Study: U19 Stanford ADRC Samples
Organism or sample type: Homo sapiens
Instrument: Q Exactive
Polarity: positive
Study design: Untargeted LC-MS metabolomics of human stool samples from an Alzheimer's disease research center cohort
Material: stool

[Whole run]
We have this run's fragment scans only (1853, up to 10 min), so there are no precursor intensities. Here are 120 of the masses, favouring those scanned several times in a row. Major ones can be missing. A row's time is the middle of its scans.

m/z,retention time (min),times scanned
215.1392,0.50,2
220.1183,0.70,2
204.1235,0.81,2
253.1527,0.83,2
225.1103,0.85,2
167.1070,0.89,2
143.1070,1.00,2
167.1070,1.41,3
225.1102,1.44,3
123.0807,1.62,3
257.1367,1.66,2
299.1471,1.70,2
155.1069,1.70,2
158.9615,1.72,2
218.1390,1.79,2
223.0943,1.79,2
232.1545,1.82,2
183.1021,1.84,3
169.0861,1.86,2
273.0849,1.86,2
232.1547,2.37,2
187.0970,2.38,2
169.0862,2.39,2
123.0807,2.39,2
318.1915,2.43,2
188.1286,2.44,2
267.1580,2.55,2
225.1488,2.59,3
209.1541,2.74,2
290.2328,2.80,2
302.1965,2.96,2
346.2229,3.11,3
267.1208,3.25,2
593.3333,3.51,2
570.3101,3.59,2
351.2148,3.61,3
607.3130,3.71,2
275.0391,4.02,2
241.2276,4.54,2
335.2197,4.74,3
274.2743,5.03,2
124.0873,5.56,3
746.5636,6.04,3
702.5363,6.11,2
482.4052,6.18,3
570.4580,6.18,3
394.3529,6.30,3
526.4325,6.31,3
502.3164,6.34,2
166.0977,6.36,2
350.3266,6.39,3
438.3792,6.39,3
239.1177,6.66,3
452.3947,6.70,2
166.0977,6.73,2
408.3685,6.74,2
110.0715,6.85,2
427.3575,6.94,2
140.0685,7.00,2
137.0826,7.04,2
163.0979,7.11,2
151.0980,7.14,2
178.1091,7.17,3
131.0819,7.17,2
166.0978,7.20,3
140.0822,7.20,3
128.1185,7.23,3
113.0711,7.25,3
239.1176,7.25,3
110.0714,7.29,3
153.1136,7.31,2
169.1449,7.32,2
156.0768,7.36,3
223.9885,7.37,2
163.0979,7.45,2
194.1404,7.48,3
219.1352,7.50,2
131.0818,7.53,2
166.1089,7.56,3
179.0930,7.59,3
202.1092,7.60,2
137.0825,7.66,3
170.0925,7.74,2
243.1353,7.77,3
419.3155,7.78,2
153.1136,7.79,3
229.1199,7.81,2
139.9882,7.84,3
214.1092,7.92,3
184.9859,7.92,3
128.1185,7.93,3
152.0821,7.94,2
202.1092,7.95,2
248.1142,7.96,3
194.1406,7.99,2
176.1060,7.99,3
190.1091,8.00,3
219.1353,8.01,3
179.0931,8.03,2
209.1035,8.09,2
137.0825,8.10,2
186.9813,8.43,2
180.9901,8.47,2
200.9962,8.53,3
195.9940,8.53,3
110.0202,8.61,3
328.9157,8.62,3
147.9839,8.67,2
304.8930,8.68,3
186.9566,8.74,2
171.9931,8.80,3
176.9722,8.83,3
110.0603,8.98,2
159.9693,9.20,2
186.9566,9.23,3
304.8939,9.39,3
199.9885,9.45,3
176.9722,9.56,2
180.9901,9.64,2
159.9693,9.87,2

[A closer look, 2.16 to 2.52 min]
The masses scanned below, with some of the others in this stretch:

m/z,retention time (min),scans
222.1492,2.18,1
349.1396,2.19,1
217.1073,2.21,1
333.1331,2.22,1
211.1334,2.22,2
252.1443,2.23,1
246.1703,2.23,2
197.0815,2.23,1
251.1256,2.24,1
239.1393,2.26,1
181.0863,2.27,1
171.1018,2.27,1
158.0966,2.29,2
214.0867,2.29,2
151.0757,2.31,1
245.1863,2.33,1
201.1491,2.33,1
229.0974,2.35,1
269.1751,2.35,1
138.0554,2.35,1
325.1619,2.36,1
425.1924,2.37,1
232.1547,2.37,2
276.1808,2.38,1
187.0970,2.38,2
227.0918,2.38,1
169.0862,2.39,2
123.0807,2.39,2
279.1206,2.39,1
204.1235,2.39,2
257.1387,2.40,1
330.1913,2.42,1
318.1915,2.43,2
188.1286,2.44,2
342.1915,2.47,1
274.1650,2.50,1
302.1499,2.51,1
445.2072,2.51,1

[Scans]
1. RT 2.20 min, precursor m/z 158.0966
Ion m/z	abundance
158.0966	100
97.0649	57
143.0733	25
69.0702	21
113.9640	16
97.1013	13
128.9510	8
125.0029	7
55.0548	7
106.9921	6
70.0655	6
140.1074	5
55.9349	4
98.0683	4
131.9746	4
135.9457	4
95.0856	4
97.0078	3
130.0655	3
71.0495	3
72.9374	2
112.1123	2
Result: Composition C11H12N+; not identified further. This scan alone may not settle the call.

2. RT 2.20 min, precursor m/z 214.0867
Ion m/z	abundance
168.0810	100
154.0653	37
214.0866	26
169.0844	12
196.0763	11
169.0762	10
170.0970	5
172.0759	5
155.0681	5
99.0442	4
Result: Composition C13H12NO2+; not identified further.
Peaks:
  214.0866 C13H12NO2+ precursor
  196.0763 C13H10NO+ loss of H2O
  172.0759 C11H10NO+ loss of C2H2O
  170.0970 C12H12N+ loss of CO2
  168.0810 C12H10N+ loss of CH2O2
  154.0653 C11H8N+ loss of C2H4O2
  99.0442 C5H7O2+

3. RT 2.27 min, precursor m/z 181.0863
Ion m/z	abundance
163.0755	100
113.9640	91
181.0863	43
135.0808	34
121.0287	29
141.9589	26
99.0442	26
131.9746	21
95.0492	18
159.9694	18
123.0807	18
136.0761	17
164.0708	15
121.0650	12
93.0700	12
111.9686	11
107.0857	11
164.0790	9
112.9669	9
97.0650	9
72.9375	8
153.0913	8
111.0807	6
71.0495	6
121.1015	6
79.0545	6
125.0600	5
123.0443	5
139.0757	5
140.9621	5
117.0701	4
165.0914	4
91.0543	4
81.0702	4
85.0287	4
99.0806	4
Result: Composition C10H13O3+; not identified further.
Peaks:
  181.0863 C10H13O3+ precursor
  163.0755 C10H11O2+ loss of H2O
  153.0913 C9H13O2+ loss of CO
  139.0757 C8H11O2+ loss of C2H2O
  135.0808 C9H11O+ loss of CH2O2
  125.0600 C7H9O2+ loss of C3H4O
  123.0807 C8H11O+ loss of C2H2O2
  123.0443 C7H7O2+ loss of C3H6O
  121.0650 C8H9O+ loss of C2H4O2
  121.0287 C7H5O2+ loss of C3H8O
  117.0701 C9H9+ loss of CH2O2 + H2O
  111.0807 C7H11O+ loss of C3H2O2
  107.0857 C8H11+ loss of C2H2O3
  99.0806 C6H11O+ loss of C4H2O2
  99.0442 C5H7O2+ loss of C5H6O
  97.0650 C6H9O+ loss of C4H4O2
  95.0492 C6H7O+ loss of C4H6O2
  93.0700 C7H9+ loss of C3H4O3
  91.0543 C7H7+ loss of C3H6O3
  85.0287 C4H5O2+ loss of C6H8O
  81.0702 C6H9+
  79.0545 C6H7+
  71.0495 C4H7O+

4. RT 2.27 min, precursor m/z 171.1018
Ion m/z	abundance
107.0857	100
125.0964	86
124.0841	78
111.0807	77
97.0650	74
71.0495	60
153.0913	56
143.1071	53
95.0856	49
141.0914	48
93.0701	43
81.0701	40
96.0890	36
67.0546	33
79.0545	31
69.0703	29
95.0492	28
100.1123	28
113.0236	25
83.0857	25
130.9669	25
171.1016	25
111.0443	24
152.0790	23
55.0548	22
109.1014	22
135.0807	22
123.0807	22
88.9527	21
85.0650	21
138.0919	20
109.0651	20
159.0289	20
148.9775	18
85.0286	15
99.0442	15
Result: Ion C9H15O3+, likely [M+H]+ of C9H14O3; structure open.
Peaks:
  171.1016 C9H15O3+ precursor
  153.0913 C9H13O2+ loss of H2O
  143.1071 C8H15O2+ loss of CO
  141.0914 C8H13O2+ loss of CH2O
  135.0807 C9H11O+ loss of 2 H2O
  125.0964 C8H13O+ loss of CH2O2
  123.0807 C8H11O+ loss of CH4O2
  113.0236 C5H5O3+ loss of C4H10
  111.0807 C7H11O+ loss of C2H4O2
  111.0443 C6H7O2+ loss of C3H8O
  109.1014 C8H13+ loss of CH2O3
  109.0651 C7H9O+ loss of C2H6O2
  107.0857 C8H11+ loss of CH2O2 + H2O
  99.0442 C5H7O2+ loss of C4H8O
  97.0650 C6H9O+ loss of C3H6O2
  95.0856 C7H11+ loss of C2H4O3
  95.0492 C6H7O+ loss of C3H8O2
  93.0701 C7H9+ loss of C2H6O3
  85.0650 C5H9O+ loss of C4H6O2
  85.0286 C4H5O2+ loss of C5H10O
  83.0857 C6H11+ loss of C3H4O3
  81.0701 C6H9+ loss of C3H6O3
  79.0545 C6H7+ loss of C3H8O3
  71.0495 C4H7O+
  69.0703 C5H9+
  67.0546 C5H7+
  55.0548 C4H7+

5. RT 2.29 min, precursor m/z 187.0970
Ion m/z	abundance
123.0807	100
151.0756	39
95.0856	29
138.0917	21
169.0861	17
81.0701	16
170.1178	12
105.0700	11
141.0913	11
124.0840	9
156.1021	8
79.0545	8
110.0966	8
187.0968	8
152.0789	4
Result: Composition C9H15O4+; not identified further.
Peaks:
  187.0968 C9H15O4+ precursor
  169.0861 C9H13O3+ loss of H2O
  151.0756 C9H11O2+ loss of 2 H2O
  141.0913 C8H13O2+ loss of CH2O2
  123.0807 C8H11O+ loss of CH2O2 + H2O
  105.0700 C8H9+
  95.0856 C7H11+ loss of C2H4O4
  81.0701 C6H9+
  79.0545 C6H7+

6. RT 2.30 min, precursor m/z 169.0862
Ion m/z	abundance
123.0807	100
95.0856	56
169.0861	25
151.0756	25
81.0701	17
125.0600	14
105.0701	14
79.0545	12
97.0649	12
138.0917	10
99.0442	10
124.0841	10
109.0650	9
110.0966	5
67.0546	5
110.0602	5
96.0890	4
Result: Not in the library, but it fragments like Terrein (CCCC1CC(=O)C(=O)C1=O) offset by +14.0157 = +CH2. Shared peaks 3, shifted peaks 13. Likely C9H12O3, observed as [M+H]+. The link is tentative.
Peaks:
  169.0861 C9H13O3+ precursor
  151.0756 C9H11O2+ loss of H2O
  125.0600 C7H9O2+ loss of C2H4O
  123.0807 C8H11O+ loss of CH2O2
  109.0650 C7H9O+ loss of C2H4O2
  105.0701 C8H9+ loss of CH2O2 + H2O
  99.0442 C5H7O2+ loss of C4H6O
  97.0649 C6H9O+ loss of C3H4O2
  95.0856 C7H11+ loss of C2H2O3
  81.0701 C6H9+ loss of C3H4O3
  79.0545 C6H7+ loss of C3H6O3
  67.0546 C5H7+

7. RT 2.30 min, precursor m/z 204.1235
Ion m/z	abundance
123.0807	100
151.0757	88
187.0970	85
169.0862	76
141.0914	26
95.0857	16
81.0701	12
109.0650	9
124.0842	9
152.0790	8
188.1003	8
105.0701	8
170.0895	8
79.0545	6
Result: Composition C9H18NO4+; not identified further.
Peaks:
  187.0970 C9H15O4+ loss of NH3
  169.0862 C9H13O3+ loss of H2O + NH3
  151.0757 C9H11O2+ loss of 2 H2O + NH3
  141.0914 C8H13O2+ loss of CH5NO2
  123.0807 C8H11O+
  109.0650 C7H9O+
  105.0701 C8H9+
  95.0857 C7H11+
  81.0701 C6H9+
  79.0545 C6H7+

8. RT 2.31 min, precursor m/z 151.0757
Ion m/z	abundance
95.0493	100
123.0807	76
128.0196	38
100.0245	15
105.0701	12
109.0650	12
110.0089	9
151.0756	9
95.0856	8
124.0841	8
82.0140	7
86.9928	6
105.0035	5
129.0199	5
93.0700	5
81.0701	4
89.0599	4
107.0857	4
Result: Composition C9H11O2+; not identified further.
Peaks:
  151.0756 C9H11O2+ precursor
  123.0807 C8H11O+ loss of CO
  109.0650 C7H9O+ loss of C2H2O
  107.0857 C8H11+ loss of CO2
  105.0701 C8H9+ loss of CH2O2
  95.0856 C7H11+ loss of C2O2
  95.0493 C6H7O+ loss of C3H4O
  93.0700 C7H9+ loss of C2H2O2
  81.0701 C6H9+ loss of C3H2O2

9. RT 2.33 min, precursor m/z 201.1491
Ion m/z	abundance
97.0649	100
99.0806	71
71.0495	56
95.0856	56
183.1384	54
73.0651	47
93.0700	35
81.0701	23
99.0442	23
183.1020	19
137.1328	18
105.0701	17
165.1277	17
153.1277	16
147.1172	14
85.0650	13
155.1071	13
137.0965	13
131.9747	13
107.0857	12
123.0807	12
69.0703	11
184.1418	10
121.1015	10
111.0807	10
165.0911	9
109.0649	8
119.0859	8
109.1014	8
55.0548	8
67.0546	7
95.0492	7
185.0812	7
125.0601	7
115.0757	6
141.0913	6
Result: Ion C11H21O3+, likely [M+H]+ of C11H20O3; structure open.
Peaks:
  183.1384 C11H19O2+ loss of H2O
  165.1277 C11H17O+ loss of 2 H2O
  155.1071 C9H15O2+ loss of C2H6O
  153.1277 C10H17O+ loss of CH4O2
  147.1172 C11H15+ loss of 3 H2O
  141.0913 C8H13O2+ loss of C3H8O
  137.1328 C10H17+ loss of CH2O2 + H2O
  137.0965 C9H13O+
  123.0807 C8H11O+
  121.1015 C9H13+
  119.0859 C9H11+
  115.0757 C6H11O2+ loss of C5H10O
  111.0807 C7H11O+ loss of C4H10O2
  109.1014 C8H13+ loss of C3H8O3
  109.0649 C7H9O+
  107.0857 C8H11+
  105.0701 C8H9+
  99.0806 C6H11O+
  99.0442 C5H7O2+
  97.0649 C6H9O+
  95.0856 C7H11+
  95.0492 C6H7O+
  93.0700 C7H9+
  85.0650 C5H9O+
  81.0701 C6H9+
  73.0651 C4H9O+
  71.0495 C4H7O+
  69.0703 C5H9+
  67.0546 C5H7+
  55.0548 C4H7+

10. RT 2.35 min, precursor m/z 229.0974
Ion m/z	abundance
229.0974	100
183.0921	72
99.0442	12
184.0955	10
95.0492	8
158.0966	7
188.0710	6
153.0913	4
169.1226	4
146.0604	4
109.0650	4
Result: Composition C13H13N2O2+; not identified further.
Peaks:
  229.0974 C13H13N2O2+ precursor
  188.0710 C11H10NO2+ loss of C2H3N
  183.0921 C12H11N2+ loss of CH2O2
  158.0966 C11H12N+ loss of C2HNO2
  146.0604 C9H8NO+ loss of C4H5NO
  109.0650 C7H9O+
  99.0442 C5H7O2+
  95.0492 C6H7O+

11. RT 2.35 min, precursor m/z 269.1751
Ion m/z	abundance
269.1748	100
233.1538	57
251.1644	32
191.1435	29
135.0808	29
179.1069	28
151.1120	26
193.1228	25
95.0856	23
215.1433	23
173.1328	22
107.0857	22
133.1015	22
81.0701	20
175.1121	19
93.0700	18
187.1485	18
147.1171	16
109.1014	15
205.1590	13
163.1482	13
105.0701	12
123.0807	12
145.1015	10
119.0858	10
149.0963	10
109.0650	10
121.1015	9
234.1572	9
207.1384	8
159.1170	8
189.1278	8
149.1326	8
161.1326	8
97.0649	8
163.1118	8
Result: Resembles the [M+H-H2O]+ spectrum of Dihydroartemisinin (CC1CCC2C(C)C(O)OC3OC4(C)CCC1C32OO4, m/z 267.1591); the precursor differs by +H2. 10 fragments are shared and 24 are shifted. That gives C15H25O4+. The formula is firmer than the structure.
Peaks:
  269.1748 C15H25O4+ precursor
  251.1644 C15H23O3+ loss of H2O
  233.1538 C15H21O2+ loss of 2 H2O
  215.1433 C15H19O+ loss of 3 H2O
  207.1384 C13H19O2+ loss of C2H6O2
  205.1590 C14H21O+ loss of CH2O2 + H2O
  193.1228 C12H17O2+ loss of C3H8O2
  191.1435 C13H19O+ loss of C2H6O3
  189.1278 C13H17O+
  187.1485 C14H19+
  175.1121 C12H15O+
  173.1328 C13H17+
  163.1482 C12H19+
  163.1118 C11H15O+
  161.1326 C12H17+
  159.1170 C12H15+
  151.1120 C10H15O+
  149.1326 C11H17+
  149.0963 C10H13O+
  147.1171 C11H15+
  145.1015 C11H13+
  135.0808 C9H11O+
  133.1015 C10H13+
  123.0807 C8H11O+
  121.1015 C9H13+
  119.0858 C9H11+
  109.1014 C8H13+
  109.0650 C7H9O+
  107.0857 C8H11+
  105.0701 C8H9+
  97.0649 C6H9O+
  95.0856 C7H11+
  93.0700 C7H9+
  81.0701 C6H9+

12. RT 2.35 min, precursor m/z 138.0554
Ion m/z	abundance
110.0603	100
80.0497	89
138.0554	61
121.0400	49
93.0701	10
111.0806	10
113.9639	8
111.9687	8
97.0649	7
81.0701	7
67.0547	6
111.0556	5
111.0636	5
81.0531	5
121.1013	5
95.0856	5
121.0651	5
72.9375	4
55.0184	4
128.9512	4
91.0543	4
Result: Composition C7H8NO2+; not identified further.
Peaks:
  138.0554 C7H8NO2+ precursor
  110.0603 C6H8NO+ loss of CO
  80.0497 C5H6N+ loss of C2H2O2
  67.0547 C5H7+ loss of C2HNO2
  55.0184 C3H3O+ loss of C4H5NO

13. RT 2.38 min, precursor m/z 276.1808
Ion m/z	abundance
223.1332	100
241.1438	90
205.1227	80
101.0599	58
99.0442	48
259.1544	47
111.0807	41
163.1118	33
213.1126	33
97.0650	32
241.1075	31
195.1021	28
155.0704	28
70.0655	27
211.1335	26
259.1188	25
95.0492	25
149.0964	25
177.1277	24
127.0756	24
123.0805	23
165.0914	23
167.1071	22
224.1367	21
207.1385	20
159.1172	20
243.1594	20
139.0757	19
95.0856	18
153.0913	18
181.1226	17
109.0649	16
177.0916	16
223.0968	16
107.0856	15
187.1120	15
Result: Composition C13H26NO5+; not identified further.
Peaks:
  259.1544 C13H23O5+ loss of NH3
  241.1438 C13H21O4+ loss of H2O + NH3
  223.1332 C13H19O3+ loss of 2 H2O + NH3
  213.1126 C11H17O4+
  211.1335 C12H19O3+
  205.1227 C13H17O2+
  195.1021 C11H15O3+
  187.1120 C13H15O+
  181.1226 C11H17O2+
  177.1277 C12H17O+
  177.0916 C11H13O2+
  167.1071 C10H15O2+
  165.0914 C10H13O2+
  163.1118 C11H15O+
  159.1172 C12H15+
  149.0964 C10H13O+
  139.0757 C8H11O2+
  127.0756 C7H11O2+
  123.0805 C8H11O+
  111.0807 C7H11O+
  109.0649 C7H9O+
  107.0856 C8H11+
  101.0599 C5H9O2+
  99.0442 C5H7O2+
  97.0650 C6H9O+
  95.0856 C7H11+
  95.0492 C6H7O+

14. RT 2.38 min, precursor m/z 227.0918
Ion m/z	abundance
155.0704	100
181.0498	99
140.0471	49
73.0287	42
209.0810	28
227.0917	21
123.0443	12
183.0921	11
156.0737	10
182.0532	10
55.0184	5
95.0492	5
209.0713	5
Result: Ion C11H15O5+, likely [M+H]+ of C11H14O5; structure open. Likely class: Organooxygen compounds.
Peaks:
  227.0917 C11H15O5+ precursor
  209.0810 C11H13O4+ loss of H2O
  181.0498 C9H9O4+ loss of C2H6O
  155.0704 C8H11O3+ loss of C3H4O2
  140.0471 C7H8O3+•
  123.0443 C7H7O2+
  95.0492 C6H7O+
  73.0287 C3H5O2+
  55.0184 C3H3O+
Possible structures for C11H14O5 [M+H]+ (probability):
  COc1cc(C(=O)CCO)cc(OC)c1O: 0.44
  COc1cc(C(=O)CCO)cc(CO)c1O: 0.03
  something else: 0.53

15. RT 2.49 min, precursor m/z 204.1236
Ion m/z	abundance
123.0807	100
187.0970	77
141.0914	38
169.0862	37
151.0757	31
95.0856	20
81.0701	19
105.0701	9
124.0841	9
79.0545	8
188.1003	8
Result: Composition C9H18NO4+; not identified further.
Peaks:
  187.0970 C9H15O4+ loss of NH3
  169.0862 C9H13O3+ loss of H2O + NH3
  151.0757 C9H11O2+ loss of 2 H2O + NH3
  141.0914 C8H13O2+ loss of CH5NO2
  123.0807 C8H11O+
  105.0701 C8H9+
  95.0856 C7H11+
  81.0701 C6H9+
  79.0545 C6H7+

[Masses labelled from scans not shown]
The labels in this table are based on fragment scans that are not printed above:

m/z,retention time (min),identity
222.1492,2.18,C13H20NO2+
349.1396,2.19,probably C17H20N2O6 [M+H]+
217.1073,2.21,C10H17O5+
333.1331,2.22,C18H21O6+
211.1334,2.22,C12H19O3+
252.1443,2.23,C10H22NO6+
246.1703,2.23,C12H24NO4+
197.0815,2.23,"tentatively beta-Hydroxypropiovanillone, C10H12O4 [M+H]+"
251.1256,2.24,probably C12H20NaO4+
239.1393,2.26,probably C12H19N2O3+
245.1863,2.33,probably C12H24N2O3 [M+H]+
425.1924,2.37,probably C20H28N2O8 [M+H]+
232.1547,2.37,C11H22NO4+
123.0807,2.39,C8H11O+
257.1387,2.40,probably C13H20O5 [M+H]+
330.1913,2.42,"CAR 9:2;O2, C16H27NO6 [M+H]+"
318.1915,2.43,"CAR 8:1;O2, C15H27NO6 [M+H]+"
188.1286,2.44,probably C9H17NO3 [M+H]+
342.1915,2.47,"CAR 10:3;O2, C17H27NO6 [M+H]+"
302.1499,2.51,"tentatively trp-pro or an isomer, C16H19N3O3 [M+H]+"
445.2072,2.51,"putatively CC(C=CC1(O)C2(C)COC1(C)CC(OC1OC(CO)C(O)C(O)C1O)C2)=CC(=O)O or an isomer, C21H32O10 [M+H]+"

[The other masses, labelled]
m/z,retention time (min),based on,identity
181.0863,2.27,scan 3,C10H13O3+
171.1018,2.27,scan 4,probably C9H14O3 [M+H]+
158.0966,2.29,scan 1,probably C11H12N+
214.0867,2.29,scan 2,C13H12NO2+
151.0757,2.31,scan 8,C9H11O2+
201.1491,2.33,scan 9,probably C11H20O3 [M+H]+
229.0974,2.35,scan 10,C13H13N2O2+
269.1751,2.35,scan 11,C15H25O4+
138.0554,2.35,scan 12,C7H8NO2+
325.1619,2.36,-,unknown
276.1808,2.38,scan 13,C13H26NO5+
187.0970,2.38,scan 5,C9H15O4+
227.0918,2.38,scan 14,probably C11H14O5 [M+H]+
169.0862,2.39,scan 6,probably C9H12O3 [M+H]+
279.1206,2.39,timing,probably [M+Na]+ of the molecule that gives 257.1387 (C13H20O5)
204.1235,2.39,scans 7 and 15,C9H18NO4+
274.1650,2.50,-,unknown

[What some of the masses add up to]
- At 2.40 min, 2 masses probably come from one molecule, C13H20O5: 257.1387 [M+H]+ and 279.1206 [M+Na]+.